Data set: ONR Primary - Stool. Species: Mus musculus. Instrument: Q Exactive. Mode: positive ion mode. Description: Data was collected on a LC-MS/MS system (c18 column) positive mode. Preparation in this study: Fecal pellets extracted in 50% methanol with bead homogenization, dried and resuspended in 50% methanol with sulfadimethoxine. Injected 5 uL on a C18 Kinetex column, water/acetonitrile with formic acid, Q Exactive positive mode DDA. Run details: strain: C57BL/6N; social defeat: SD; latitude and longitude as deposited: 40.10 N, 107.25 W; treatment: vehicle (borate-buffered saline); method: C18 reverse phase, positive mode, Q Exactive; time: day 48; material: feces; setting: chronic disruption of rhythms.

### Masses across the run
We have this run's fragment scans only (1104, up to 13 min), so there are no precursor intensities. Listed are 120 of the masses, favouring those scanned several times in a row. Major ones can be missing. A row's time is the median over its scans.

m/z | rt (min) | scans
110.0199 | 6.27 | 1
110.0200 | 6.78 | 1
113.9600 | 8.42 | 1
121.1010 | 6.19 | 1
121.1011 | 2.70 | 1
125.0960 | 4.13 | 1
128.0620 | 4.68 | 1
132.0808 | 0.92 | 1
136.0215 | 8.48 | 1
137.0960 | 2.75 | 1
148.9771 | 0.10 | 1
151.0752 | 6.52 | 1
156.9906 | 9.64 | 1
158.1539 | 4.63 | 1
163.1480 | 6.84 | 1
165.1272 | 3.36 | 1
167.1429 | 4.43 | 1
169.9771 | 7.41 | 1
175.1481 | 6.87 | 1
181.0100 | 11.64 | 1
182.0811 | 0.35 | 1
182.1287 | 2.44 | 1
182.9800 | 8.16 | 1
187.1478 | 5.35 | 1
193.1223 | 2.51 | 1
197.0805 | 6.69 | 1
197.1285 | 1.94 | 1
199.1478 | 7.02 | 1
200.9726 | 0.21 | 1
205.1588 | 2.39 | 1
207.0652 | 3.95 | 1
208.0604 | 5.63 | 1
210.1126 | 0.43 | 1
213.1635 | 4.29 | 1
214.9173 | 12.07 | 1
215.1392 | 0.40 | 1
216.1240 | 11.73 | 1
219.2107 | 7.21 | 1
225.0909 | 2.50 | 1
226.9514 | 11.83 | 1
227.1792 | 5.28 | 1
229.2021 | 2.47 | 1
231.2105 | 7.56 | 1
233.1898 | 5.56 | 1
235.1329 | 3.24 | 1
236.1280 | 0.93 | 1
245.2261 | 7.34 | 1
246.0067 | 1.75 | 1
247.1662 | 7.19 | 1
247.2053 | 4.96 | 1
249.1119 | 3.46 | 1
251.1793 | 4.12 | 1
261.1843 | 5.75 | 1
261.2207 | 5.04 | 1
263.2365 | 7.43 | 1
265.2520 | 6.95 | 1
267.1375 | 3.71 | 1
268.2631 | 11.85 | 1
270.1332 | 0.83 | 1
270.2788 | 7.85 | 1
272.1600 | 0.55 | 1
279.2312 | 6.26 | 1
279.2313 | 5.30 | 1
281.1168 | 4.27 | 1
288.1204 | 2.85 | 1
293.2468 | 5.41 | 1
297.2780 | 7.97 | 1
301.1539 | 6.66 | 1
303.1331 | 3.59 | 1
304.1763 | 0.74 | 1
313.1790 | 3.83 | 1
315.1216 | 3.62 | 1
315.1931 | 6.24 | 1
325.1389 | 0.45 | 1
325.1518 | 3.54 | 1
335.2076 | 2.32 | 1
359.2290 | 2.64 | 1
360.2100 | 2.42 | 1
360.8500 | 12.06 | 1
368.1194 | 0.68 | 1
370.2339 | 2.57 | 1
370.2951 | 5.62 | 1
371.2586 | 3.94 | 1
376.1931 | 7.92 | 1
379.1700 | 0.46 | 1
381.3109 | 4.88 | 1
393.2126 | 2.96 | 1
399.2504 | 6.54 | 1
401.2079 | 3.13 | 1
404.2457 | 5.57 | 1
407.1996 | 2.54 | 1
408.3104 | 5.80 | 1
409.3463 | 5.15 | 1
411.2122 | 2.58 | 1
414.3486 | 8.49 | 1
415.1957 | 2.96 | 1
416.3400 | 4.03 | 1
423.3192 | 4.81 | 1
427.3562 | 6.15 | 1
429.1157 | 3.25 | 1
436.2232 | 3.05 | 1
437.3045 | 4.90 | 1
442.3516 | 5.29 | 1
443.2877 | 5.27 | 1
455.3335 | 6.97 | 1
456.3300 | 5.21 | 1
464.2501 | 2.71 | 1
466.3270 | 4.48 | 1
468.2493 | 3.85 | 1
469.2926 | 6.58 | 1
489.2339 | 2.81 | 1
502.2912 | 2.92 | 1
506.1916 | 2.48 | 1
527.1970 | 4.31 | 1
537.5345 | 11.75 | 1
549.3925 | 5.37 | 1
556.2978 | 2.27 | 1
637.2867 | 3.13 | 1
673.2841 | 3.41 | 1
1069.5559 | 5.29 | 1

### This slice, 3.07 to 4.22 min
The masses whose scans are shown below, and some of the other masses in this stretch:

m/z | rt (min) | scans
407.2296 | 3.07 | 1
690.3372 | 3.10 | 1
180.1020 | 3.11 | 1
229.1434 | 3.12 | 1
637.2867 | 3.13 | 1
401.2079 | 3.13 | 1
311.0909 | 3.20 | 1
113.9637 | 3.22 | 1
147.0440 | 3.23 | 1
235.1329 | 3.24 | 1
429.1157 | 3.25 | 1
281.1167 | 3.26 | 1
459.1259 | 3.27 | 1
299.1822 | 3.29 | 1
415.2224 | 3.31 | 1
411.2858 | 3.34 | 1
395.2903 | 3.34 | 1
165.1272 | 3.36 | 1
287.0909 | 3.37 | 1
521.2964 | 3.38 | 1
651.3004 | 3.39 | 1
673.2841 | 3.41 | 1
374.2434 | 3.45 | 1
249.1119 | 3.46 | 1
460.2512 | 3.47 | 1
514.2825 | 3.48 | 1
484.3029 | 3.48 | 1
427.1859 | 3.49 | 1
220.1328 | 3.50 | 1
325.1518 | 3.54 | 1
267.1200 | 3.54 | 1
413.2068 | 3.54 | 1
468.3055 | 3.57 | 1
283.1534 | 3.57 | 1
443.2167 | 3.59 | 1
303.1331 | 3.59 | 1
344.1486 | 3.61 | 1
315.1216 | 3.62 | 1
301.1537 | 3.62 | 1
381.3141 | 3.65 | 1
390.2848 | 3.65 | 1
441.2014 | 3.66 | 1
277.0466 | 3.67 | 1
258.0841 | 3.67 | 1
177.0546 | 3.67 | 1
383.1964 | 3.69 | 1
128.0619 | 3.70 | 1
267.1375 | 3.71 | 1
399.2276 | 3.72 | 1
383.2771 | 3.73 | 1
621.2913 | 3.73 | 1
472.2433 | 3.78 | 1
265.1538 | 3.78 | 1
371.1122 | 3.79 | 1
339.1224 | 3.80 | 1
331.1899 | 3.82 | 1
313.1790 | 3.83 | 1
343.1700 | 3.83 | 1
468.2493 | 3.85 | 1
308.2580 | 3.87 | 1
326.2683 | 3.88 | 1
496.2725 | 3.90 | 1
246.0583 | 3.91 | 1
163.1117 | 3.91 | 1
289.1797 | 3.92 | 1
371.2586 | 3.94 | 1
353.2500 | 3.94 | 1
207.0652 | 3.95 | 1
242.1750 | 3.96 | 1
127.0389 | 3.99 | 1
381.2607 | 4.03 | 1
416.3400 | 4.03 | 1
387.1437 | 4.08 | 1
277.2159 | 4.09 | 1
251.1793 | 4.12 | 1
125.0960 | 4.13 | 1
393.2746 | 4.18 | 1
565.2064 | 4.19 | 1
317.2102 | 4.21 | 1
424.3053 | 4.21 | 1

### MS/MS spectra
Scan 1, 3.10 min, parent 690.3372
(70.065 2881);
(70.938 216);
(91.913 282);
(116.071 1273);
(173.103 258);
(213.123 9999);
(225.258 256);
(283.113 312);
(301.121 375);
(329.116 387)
Composition C30H52N5O11S+; not identified further. Confidence 0.91.
Peaks: 213.123: C10H17N2O3+; 116.071: C5H10NO2+; 70.065: C4H8N+

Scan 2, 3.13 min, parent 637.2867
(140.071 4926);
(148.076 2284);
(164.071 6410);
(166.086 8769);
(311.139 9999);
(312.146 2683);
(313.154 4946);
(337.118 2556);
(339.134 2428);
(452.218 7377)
Ion C33H41N4O9+, likely [M+H]+ of C33H40N4O9; structure open. Confidence 0.90. Likely class: Tetrapyrroles and derivatives.
Possible structures for C33H40N4O9 [M+H]+ (probability): CC1=C(CCC(=O)O)C(=Cc2[nH]c(CC3NC(=O)C(C(O)CO)=C3C)c(C)c2CCC(=O)O)N=C1C=C1NC(=O)C(C)=C1CCO (in silico) (0.06); Cc1c(C=O)[nH]c(Cc2[nH]c3c(c2C)C(=O)C(C(=O)O)C3c2[nH]c(CC3NC(=O)C(CO)C3C)c(C)c2CCC(=O)O)c1CCO (in silico) (0.05); none of these (0.89)
Peaks: 452.218: C25H30N3O5+; 339.134: C19H19N2O4+; 337.118: C19H17N2O4+; 313.154: C18H21N2O3+; 312.146: C18H20N2O3+•; 311.139: C18H19N2O3+; 166.086: C9H12NO2+; 164.071: C9H10NO2+; 148.076: C9H10NO+; 140.071: C7H10NO2+

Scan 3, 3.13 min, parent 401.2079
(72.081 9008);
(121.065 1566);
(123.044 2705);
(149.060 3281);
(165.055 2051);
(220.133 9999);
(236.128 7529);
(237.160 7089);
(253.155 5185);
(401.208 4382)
Ion C22H29N2O5+, likely [M+H]+ of C22H28N2O5; structure open. Confidence 0.97. Likely class: Phenols.
Possible structures for C22H28N2O5 [M+H]+ (probability): O=C(CCc1ccc(O)cc1)NCCCCNC(=O)CCc1ccc(O)c(O)c1 (in silico) (0.21); none of these (0.79)
Peaks: 401.208: C22H29N2O5+ (precursor); 253.155: C13H21N2O3+; 237.160: C13H21N2O2+; 236.128: C13H18NO3+; 220.133: C13H18NO2+; 165.055: C9H9O3+; 149.060: C9H9O2+; 123.044: C7H7O2+; 121.065: C8H9O+; 72.081: C4H10N+

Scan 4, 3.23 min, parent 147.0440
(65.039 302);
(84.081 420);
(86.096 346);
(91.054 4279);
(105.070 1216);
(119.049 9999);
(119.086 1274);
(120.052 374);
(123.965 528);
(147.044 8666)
Composition C9H7O2+; not identified further. Confidence 1.00.
Peaks: 147.044: C9H7O2+ (precursor); 119.049: C8H7O+ (loss of CO); 91.054: C7H7+ (loss of C2O2)

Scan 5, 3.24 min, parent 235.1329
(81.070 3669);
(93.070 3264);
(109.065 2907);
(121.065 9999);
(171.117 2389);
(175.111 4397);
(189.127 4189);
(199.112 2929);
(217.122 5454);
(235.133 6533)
Level 3: related to the [M+H]+ ion of Rupestonic acid, C=C(C(=O)O)C1CCC(C)C2CC(=O)C(C)=C2C1, with -CH2 (-14.0157 Da). Formula C14H18O3, [M+H]+. Treat the relationship as a lead only.
Peaks: 235.133: C14H19O3+ (precursor); 217.122: C14H17O2+ (loss of H2O); 199.112: C14H15O+ (loss of 2 H2O); 189.127: C13H17O+ (loss of CH2O2); 175.111: C12H15O+ (loss of C2H4O2); 171.117: C13H15+ (loss of CH2O2 + H2O); 121.065: C8H9O+; 109.065: C7H9O+; 93.070: C7H9+; 81.070: C6H9+

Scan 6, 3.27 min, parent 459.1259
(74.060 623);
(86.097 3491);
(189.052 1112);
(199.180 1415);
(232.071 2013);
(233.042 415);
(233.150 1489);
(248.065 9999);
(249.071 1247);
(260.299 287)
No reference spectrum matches. No confident formula. Fragments with one fitting formula: 86.097 C5H12N+, 74.060 C3H8NO+. Possible markers: 86.097 (leucine or isoleucine immonium).

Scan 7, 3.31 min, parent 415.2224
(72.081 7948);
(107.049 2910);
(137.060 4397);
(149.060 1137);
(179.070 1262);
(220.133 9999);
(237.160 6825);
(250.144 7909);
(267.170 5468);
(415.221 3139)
Ion C23H31N2O5+, likely [M+H]+ of C23H30N2O5; structure open. Confidence 1.00.
Possible structures for C23H30N2O5 [M+H]+ (probability): COc1cc(CCC(=O)NCCCCNC(=O)CCc2ccc(O)cc2)ccc1O (in silico) (0.21); none of these (0.79)
Peaks: 415.221: C23H31N2O5+ (precursor); 267.170: C14H23N2O3+; 250.144: C14H20NO3+; 237.160: C13H21N2O2+; 220.133: C13H18NO2+; 179.070: C10H11O3+; 149.060: C9H9O2+; 137.060: C8H9O2+; 107.049: C7H7O+; 72.081: C4H10N+

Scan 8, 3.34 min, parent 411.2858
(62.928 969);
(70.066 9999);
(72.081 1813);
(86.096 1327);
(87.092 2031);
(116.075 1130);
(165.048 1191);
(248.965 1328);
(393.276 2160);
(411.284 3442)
Tentative composition C22H39N2O5+. This scan alone may not settle the call. Confidence 0.87.
Peaks: 411.284: C22H39N2O5+ (precursor); 393.276: C22H37N2O4+ (loss of H2O); 87.092: C4H11N2+; 86.096: C5H12N+; 72.081: C4H10N+; 70.066: C4H8N+

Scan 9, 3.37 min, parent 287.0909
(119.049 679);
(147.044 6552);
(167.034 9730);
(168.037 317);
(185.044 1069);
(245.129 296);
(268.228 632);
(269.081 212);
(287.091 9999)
[M+H]+ of C16H14O5: Sakuranetin, COc1cc(O)c2c(c1)OC(c1ccc(O)cc1)CC2=O, or an isomer much like it. Confidence 0.95. Likely class: Flavonoids.
Possible structures for C16H14O5 [M+H]+ (probability): Sakuranetin, COc1cc(O)c2c(c1)OC(c1ccc(O)cc1)CC2=O (0.37); none of these (0.63)
Peaks: 287.091: C16H15O5+ (precursor); 185.044: C8H9O5+; 167.034: C8H7O4+; 147.044: C9H7O2+; 119.049: C8H7O+

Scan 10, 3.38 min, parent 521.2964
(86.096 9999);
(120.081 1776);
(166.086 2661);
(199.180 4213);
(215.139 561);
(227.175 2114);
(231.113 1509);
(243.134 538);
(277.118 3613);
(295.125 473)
Ion C26H41N4O7+, likely [M+H]+ of C26H40N4O7; structure open. Confidence 0.98.
Possible structures for C26H40N4O7 [M+H]+ (probability): CCC(C)C(N)C(=O)NC(C(=O)NC(CCC(=O)O)C(=O)NC(Cc1ccccc1)C(=O)O)C(C)CC (in silico) (0.11); CCC(C)C(N)C(=O)NC(CC(C)C)C(=O)NC(CCC(=O)O)C(=O)NC(Cc1ccccc1)C(=O)O (in silico) (0.04); CCC(C)C(NC(=O)C(N)CC(C)C)C(=O)NC(CCC(=O)O)C(=O)NC(Cc1ccccc1)C(=O)O (in silico) (0.04); none of these (0.81)
Peaks: 295.125: C9H19N4O7+; 277.118: C14H17N2O4+; 243.134: C11H19N2O4+; 231.113: C13H15N2O2+; 227.175: C12H23N2O2+; 215.139: C10H19N2O3+; 199.180: C11H23N2O+; 166.086: C9H12NO2+; 120.081: C8H10N+; 86.096: C5H12N+

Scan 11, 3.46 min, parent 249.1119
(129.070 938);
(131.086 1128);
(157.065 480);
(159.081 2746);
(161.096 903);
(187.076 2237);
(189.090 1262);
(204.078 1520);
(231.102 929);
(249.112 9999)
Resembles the [M+H-H2O]+ spectrum of 1-[3-hydroxy-2-(2-hydroxypropan-2-yl)-2,3-dihydro-1-benzofuran-5-yl]ethanone (CC(=O)c1ccc2c(c1)C(O)C(C(C)(C)O)O2, m/z 219.1016); the precursor differs by +CH2O. Ion formula C14H17O4+. The scaffold is a hypothesis.
Peaks: 249.112: C14H17O4+ (precursor); 231.102: C14H15O3+ (loss of H2O); 204.078: C12H12O3+•; 189.090: C12H13O2+ (loss of C2H4O2); 187.076: C12H11O2+ (loss of C2H6O2); 161.096: C11H13O+ (loss of C3H4O3); 159.081: C11H11O+ (loss of C3H6O3); 157.065: C11H9O+ (loss of C3H8O3); 131.086: C10H11+; 129.070: C10H9+

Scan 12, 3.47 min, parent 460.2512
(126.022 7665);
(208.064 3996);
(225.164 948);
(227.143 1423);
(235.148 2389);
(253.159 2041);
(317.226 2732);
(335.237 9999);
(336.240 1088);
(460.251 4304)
Level 3: related to the [M+H-2H2O]+ ion of a known compound, CC(CCC(=O)NCCS(=O)(=O)O)C1CCC2C3C(O)CC4CC(=O)CCC4(C)C3CC(O)C12C, with -H2O (-18.0106 Da). Ion formula C26H38NO4S+. The scaffold is a hypothesis.
Peaks: 460.251: C26H38NO4S+ (precursor); 335.237: C24H31O+; 317.226: C24H29+; 253.159: C18H21O+; 235.148: C18H19+; 227.143: C16H19O+; 225.164: C17H21+; 208.064: C7H14NO4S+; 126.022: C2H8NO3S+

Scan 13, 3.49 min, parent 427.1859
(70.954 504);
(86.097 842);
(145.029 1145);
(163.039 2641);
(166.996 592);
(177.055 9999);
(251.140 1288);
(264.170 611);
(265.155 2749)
Ion C23H27N2O6+, likely [M+H]+ of C23H26N2O6; structure open. Confidence 0.97. Likely class: Phenols.
Possible structures for C23H26N2O6 [M+H]+ (probability): COc1cc(C=CC(=O)NCCCCNC(=O)C=Cc2ccc(O)c(O)c2)ccc1O (in silico) (0.20); none of these (0.80)
Peaks: 265.155: C14H21N2O3+; 251.140: C13H19N2O3+; 177.055: C10H9O3+; 163.039: C9H7O3+; 145.029: C9H5O2+; 86.097: C5H12N+

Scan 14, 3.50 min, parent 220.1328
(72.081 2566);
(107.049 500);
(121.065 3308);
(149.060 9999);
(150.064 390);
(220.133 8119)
Composition C13H18NO2+; not identified further. Confidence 1.00.
Peaks: 220.133: C13H18NO2+ (precursor); 149.060: C9H9O2+ (loss of C4H9N); 121.065: C8H9O+ (loss of C5H9NO); 107.049: C7H7O+; 72.081: C4H10N+

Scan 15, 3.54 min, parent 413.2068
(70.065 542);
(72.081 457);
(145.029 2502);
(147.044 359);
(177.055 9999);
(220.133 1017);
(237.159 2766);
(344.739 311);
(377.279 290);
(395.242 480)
Ion C23H29N2O5+, likely [M+H]+ of C23H28N2O5; structure open. Confidence 0.91. Likely class: Cinnamic acids and derivatives.
Possible structures for C23H28N2O5 [M+H]+ (probability): COc1cc(C=CC(=O)NCCCCNC(=O)CCc2ccc(O)cc2)ccc1O (in silico) (0.16); COc1cc(C=CC(=O)N(CCCCN)C(=O)CCc2ccc(O)cc2)ccc1O (in silico) (0.04); none of these (0.80)
Peaks: 237.159: C13H21N2O2+; 220.133: C13H18NO2+; 177.055: C10H9O3+; 145.029: C9H5O2+; 72.081: C4H10N+; 70.065: C4H8N+

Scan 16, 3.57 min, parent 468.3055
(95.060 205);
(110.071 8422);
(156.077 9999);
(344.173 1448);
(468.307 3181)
Ion C24H42N3O6+, likely [M+H]+ of C24H41N3O6; structure open. Confidence 0.96. Likely class: Carboxylic acids and derivatives.
Peaks: 468.307: C24H42N3O6+ (precursor); 156.077: C6H10N3O2+; 110.071: C5H8N3+

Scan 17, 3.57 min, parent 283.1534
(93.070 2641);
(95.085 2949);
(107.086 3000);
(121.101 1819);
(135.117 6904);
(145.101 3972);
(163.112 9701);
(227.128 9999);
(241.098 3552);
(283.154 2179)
Ion C15H23O5+, likely [M+H]+ of C15H22O5; structure open. Confidence 0.79.
Peaks: 283.154: C15H23O5+ (precursor); 227.128: C12H19O4+ (loss of C3H4O); 163.112: C11H15O+; 145.101: C11H13+; 135.117: C10H15+; 121.101: C9H13+; 107.086: C8H11+; 95.085: C7H11+; 93.070: C7H9+

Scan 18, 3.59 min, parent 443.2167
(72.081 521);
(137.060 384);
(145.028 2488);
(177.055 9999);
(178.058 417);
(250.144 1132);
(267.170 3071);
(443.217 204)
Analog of Diferuloyl putrescine (COc1cc(C=CC(=O)NCCCCNC(=O)C=Cc2ccc(O)c(OC)c2)ccc1O); mass difference +2.0157, +H2. That gives C24H30N2O6 ([M+H]+). Most simply two more hydrogens (a reduced form), position undetermined. Treat the relationship as a lead only.
Peaks: 443.217: C24H31N2O6+ (precursor); 267.170: C14H23N2O3+; 250.144: C14H20NO3+; 177.055: C10H9O3+; 145.028: C9H5O2+

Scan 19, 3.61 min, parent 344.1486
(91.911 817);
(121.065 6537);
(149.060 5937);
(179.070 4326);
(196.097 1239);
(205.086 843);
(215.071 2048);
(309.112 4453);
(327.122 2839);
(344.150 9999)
Composition C19H22NO5+; not identified further. Confidence 0.99.
Peaks: 344.150: C19H22NO5+ (precursor); 327.122: C19H19O5+ (loss of NH3); 309.112: C19H17O4+ (loss of H2O + NH3); 215.071: C13H11O3+; 205.086: C12H13O3+; 196.097: C10H14NO3+; 179.070: C10H11O3+; 149.060: C9H9O2+; 121.065: C8H9O+

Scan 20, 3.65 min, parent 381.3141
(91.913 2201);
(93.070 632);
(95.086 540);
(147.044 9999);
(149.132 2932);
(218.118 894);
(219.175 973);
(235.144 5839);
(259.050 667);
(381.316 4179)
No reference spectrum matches. No confident formula. Fragments with one fitting formula: 149.132 C11H17+, 95.086 C7H11+, 93.070 C7H9+.

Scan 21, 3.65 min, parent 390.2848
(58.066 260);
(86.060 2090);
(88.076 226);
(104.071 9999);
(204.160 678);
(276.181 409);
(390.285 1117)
Tentative composition C20H40NO6+. This ion alone may not settle the call. Confidence 0.53.
Peaks: 390.285: C20H40NO6+ (precursor); 276.181: C13H26NO5+; 204.160: C10H22NO3+

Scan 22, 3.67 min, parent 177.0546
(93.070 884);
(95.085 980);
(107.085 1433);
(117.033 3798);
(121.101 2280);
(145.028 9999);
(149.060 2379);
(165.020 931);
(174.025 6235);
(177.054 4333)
Ion C10H9O3+, likely [M+H]+ of C10H8O3; structure open. Confidence 0.93.
Peaks: 177.054: C10H9O3+ (precursor); 149.060: C9H9O2+ (loss of CO); 145.028: C9H5O2+ (loss of CH4O); 117.033: C8H5O+ (loss of C2H4O2); 93.070: C7H9+ (loss of C3O3)

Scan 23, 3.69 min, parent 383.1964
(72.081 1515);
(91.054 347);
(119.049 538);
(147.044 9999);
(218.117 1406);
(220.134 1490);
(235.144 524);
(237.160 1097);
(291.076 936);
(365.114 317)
Ion C22H27N2O4+, likely [M+H]+ of C22H26N2O4; structure open. Confidence 0.87. Likely class: Cinnamic acids and derivatives.
Possible structures for C22H26N2O4 [M+H]+ (probability): O=C(C=Cc1ccc(O)cc1)NCCCCNC(=O)CCc1ccc(O)cc1 (in silico) (0.16); none of these (0.84)
Peaks: 237.160: C13H21N2O2+; 235.144: C13H19N2O2+; 220.134: C13H18NO2+; 218.117: C13H16NO2+; 147.044: C9H7O2+; 119.049: C8H7O+; 72.081: C4H10N+

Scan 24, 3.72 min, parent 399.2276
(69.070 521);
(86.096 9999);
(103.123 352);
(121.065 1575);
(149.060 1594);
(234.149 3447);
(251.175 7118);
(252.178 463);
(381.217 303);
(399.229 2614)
Ion C23H31N2O4+, likely [M+H]+ of C23H30N2O4; structure open. Confidence 0.99. Likely class: Phenols.
Peaks: 399.229: C23H31N2O4+ (precursor); 251.175: C14H23N2O2+; 234.149: C14H20NO2+; 149.060: C9H9O2+; 121.065: C8H9O+; 86.096: C5H12N+; 69.070: C5H9+

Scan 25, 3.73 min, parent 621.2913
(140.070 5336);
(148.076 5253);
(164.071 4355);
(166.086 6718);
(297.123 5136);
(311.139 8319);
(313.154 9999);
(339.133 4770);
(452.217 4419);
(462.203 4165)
Ion C33H41N4O8+, likely [M+H]+ of C33H40N4O8; structure open. Confidence 0.96. Likely class: Tetrapyrroles and derivatives.
Peaks: 462.203: C26H28N3O5+; 452.217: C25H30N3O5+; 339.133: C19H19N2O4+; 313.154: C18H21N2O3+; 311.139: C18H19N2O3+; 297.123: C17H17N2O3+; 166.086: C9H12NO2+; 164.071: C9H10NO2+; 148.076: C9H10NO+; 140.070: C7H10NO2+

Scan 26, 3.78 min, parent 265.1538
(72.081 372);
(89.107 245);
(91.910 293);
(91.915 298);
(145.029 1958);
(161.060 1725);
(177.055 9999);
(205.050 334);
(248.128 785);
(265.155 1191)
[M+H]+, C14H20N2O3, COc1cc(C=CC(=O)NCCCCN)ccc1O, Feruloylputrescine [level 2].
Peaks: 265.155: C14H21N2O3+ (precursor); 248.128: C14H18NO3+ (loss of NH3); 177.055: C10H9O3+ feruloyl acylium; 145.029: C9H5O2+; 89.107: C4H13N2+ (piece *NCCCCN); 72.081: C4H10N+ (piece *CCCCN)

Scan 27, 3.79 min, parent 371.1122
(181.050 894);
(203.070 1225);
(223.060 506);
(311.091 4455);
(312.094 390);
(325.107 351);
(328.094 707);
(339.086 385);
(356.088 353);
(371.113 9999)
Composition C20H19O7+; not identified further. Confidence 0.99.
Peaks: 371.113: C20H19O7+ (precursor); 339.086: C19H15O6+ (loss of CH4O); 328.094: C18H16O6+•; 325.107: C19H17O5+ (loss of CH2O2); 311.091: C18H15O5+ (loss of C2H4O2); 223.060: C11H11O5+; 203.070: C12H11O3+; 181.050: C9H9O4+

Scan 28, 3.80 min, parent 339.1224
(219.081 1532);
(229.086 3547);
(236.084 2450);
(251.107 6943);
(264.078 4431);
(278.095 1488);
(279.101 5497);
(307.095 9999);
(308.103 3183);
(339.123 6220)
Composition C20H19O5+; not identified further. Confidence 1.00.
Peaks: 339.123: C20H19O5+ (precursor); 307.095: C19H15O4+ (loss of CH4O); 279.101: C18H15O3+ (loss of C2H4O2); 278.095: C18H14O3+•; 264.078: C17H12O3+•; 251.107: C17H15O2+ (loss of C3H4O3); 236.084: C16H12O2+•; 229.086: C14H13O3+; 219.081: C16H11O+

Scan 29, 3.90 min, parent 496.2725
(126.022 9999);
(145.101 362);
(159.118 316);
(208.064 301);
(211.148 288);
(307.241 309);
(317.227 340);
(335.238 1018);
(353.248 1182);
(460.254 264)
Ion C26H42NO6S+, likely [M+H]+ of C26H41NO6S; structure open. Confidence 0.77. Likely class: Steroids and steroid derivatives.
Peaks: 353.248: C24H33O2+; 335.238: C24H31O+; 126.022: C2H8NO3S+

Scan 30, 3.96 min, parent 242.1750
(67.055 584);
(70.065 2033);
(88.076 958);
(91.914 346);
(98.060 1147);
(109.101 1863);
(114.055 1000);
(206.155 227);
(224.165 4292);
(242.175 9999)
Composition C13H24NO3+; not identified further. Confidence 1.00.
Peaks: 242.175: C13H24NO3+ (precursor); 224.165: C13H22NO2+ (loss of H2O); 114.055: C5H8NO2+; 109.101: C8H13+; 98.060: C5H8NO+; 88.076: C4H10NO+; 70.065: C4H8N+; 67.055: C5H7+

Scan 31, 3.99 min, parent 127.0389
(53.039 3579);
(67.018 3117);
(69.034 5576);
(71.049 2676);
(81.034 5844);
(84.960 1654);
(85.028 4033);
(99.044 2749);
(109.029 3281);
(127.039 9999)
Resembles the [M+H-H2O]+ spectrum of Monomethyl glutaric acid (COC(=O)CCCC(=O)O, m/z 129.0546); the precursor differs by -H2. That gives C6H7O3+. The formula is firmer than the structure.
Peaks: 127.039: C6H7O3+ (precursor); 109.029: C6H5O2+ (loss of H2O); 99.044: C5H7O2+ (loss of CO); 85.028: C4H5O2+ (loss of C2H2O); 81.034: C5H5O+ (loss of CH2O2); 71.049: C4H7O+ (loss of C2O2); 69.034: C4H5O+ (loss of C2H2O2); 67.018: C4H3O+ (loss of C2H4O2); 53.039: C4H5+ (loss of C2H2O3)

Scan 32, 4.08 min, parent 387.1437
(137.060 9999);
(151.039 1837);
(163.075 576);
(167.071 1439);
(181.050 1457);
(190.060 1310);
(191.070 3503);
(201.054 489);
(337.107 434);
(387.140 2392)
Composition C21H23O7+; not identified further. Confidence 1.00.
Peaks: 387.140: C21H23O7+ (precursor); 337.107: C20H17O5+; 201.054: C12H9O3+; 191.070: C11H11O3+; 181.050: C9H9O4+; 167.071: C9H11O3+; 163.075: C10H11O2+; 151.039: C8H7O3+; 137.060: C8H9O2+

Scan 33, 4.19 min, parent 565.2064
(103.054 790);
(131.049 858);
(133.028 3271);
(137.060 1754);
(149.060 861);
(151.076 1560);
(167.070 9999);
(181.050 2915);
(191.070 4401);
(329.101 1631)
Composition C31H33O10+; not identified further. Confidence 0.93.
Peaks: 329.101: C18H17O6+; 191.070: C11H11O3+; 181.050: C9H9O4+; 167.070: C9H11O3+; 151.076: C9H11O2+; 149.060: C9H9O2+; 137.060: C8H9O2+; 133.028: C8H5O2+; 131.049: C9H7O+; 103.054: C8H7+

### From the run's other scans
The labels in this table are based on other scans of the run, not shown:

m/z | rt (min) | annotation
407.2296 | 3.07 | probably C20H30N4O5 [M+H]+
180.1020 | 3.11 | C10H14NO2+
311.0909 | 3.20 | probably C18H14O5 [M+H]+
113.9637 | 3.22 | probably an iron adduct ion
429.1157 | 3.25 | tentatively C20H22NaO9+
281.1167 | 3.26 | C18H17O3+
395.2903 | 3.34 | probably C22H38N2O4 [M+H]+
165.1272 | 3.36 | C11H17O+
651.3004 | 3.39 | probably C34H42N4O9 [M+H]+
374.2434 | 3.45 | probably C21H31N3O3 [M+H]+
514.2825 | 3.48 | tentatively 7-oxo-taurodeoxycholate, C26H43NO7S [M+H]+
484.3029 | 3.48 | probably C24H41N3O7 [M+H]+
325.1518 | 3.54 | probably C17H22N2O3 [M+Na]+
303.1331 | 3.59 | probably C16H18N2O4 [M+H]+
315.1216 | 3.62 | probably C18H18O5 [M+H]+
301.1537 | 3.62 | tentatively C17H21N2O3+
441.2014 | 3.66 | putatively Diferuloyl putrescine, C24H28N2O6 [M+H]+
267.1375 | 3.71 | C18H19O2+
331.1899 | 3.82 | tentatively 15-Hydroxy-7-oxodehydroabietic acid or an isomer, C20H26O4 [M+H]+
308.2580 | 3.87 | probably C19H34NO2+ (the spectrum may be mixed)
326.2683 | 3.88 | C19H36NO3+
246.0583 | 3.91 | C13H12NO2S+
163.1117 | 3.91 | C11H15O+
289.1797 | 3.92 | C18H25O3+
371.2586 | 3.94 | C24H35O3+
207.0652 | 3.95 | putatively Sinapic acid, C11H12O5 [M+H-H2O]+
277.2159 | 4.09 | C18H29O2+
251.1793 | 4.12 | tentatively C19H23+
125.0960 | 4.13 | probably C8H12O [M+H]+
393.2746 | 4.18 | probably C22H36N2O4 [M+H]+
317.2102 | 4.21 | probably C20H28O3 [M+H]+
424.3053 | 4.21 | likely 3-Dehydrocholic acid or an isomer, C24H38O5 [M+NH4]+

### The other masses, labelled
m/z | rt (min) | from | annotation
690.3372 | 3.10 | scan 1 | C30H52N5O11S+
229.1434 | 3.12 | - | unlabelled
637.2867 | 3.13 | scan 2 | probably C33H40N4O9 [M+H]+
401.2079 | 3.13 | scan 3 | probably C22H28N2O5 [M+H]+
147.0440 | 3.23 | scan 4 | C9H7O2+
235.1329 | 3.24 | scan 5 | probably C14H18O3 [M+H]+
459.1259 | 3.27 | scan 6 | unlabelled
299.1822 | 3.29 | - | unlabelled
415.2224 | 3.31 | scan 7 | probably C23H30N2O5 [M+H]+
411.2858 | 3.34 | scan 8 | tentatively C22H39N2O5+
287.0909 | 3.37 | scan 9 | Sakuranetin or an isomer, C16H14O5 [M+H]+
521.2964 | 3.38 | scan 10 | probably C26H40N4O7 [M+H]+
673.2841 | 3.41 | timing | probably [M+Na]+ of the molecule that gives 651.3004 (C34H42N4O9)
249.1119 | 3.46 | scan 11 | C14H17O4+
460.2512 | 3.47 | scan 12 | C26H38NO4S+
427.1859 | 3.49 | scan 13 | probably C23H26N2O6 [M+H]+
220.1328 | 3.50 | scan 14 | C13H18NO2+
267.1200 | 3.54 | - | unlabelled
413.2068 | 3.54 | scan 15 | probably C23H28N2O5 [M+H]+
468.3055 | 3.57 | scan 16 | probably C24H41N3O6 [M+H]+
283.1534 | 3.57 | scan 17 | probably C15H22O5 [M+H]+
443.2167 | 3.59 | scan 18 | probably C24H30N2O6 [M+H]+
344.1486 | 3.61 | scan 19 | C19H22NO5+
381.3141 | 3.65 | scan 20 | unlabelled
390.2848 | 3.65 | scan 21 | tentatively C20H40NO6+
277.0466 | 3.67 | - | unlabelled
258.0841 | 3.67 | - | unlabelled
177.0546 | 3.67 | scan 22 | probably C10H8O3 [M+H]+
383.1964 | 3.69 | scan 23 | probably C22H26N2O4 [M+H]+
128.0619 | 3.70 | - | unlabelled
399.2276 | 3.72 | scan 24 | probably C23H30N2O4 [M+H]+
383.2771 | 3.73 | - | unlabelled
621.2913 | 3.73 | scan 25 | probably C33H40N4O8 [M+H]+
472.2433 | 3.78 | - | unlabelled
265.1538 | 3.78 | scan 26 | putatively Feruloylputrescine, C14H20N2O3 [M+H]+
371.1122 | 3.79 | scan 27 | C20H19O7+
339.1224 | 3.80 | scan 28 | C20H19O5+
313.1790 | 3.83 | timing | probably [M+H-H2O]+ of the molecule that gives 331.1899 (tentatively 15-Hydroxy-7-oxodehydroabietic acid or an isomer)
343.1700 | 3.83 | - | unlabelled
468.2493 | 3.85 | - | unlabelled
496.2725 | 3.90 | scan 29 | probably C26H41NO6S [M+H]+
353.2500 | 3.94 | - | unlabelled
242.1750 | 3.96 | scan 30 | C13H24NO3+
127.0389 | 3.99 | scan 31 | C6H7O3+
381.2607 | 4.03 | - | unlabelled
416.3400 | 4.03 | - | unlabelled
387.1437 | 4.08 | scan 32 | C21H23O7+
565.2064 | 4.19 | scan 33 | C31H33O10+

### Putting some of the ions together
- At 3.39 min, 2 masses probably come from one molecule, C34H42N4O9: 651.3004 [M+H]+ and 673.2841 [M+Na]+.
- At 3.82 min, 2 masses probably come from one molecule, tentatively 15-Hydroxy-7-oxodehydroabietic acid or an isomer (C20H26O4): 331.1899 [M+H]+ and 313.1790 [M+H-H2O]+.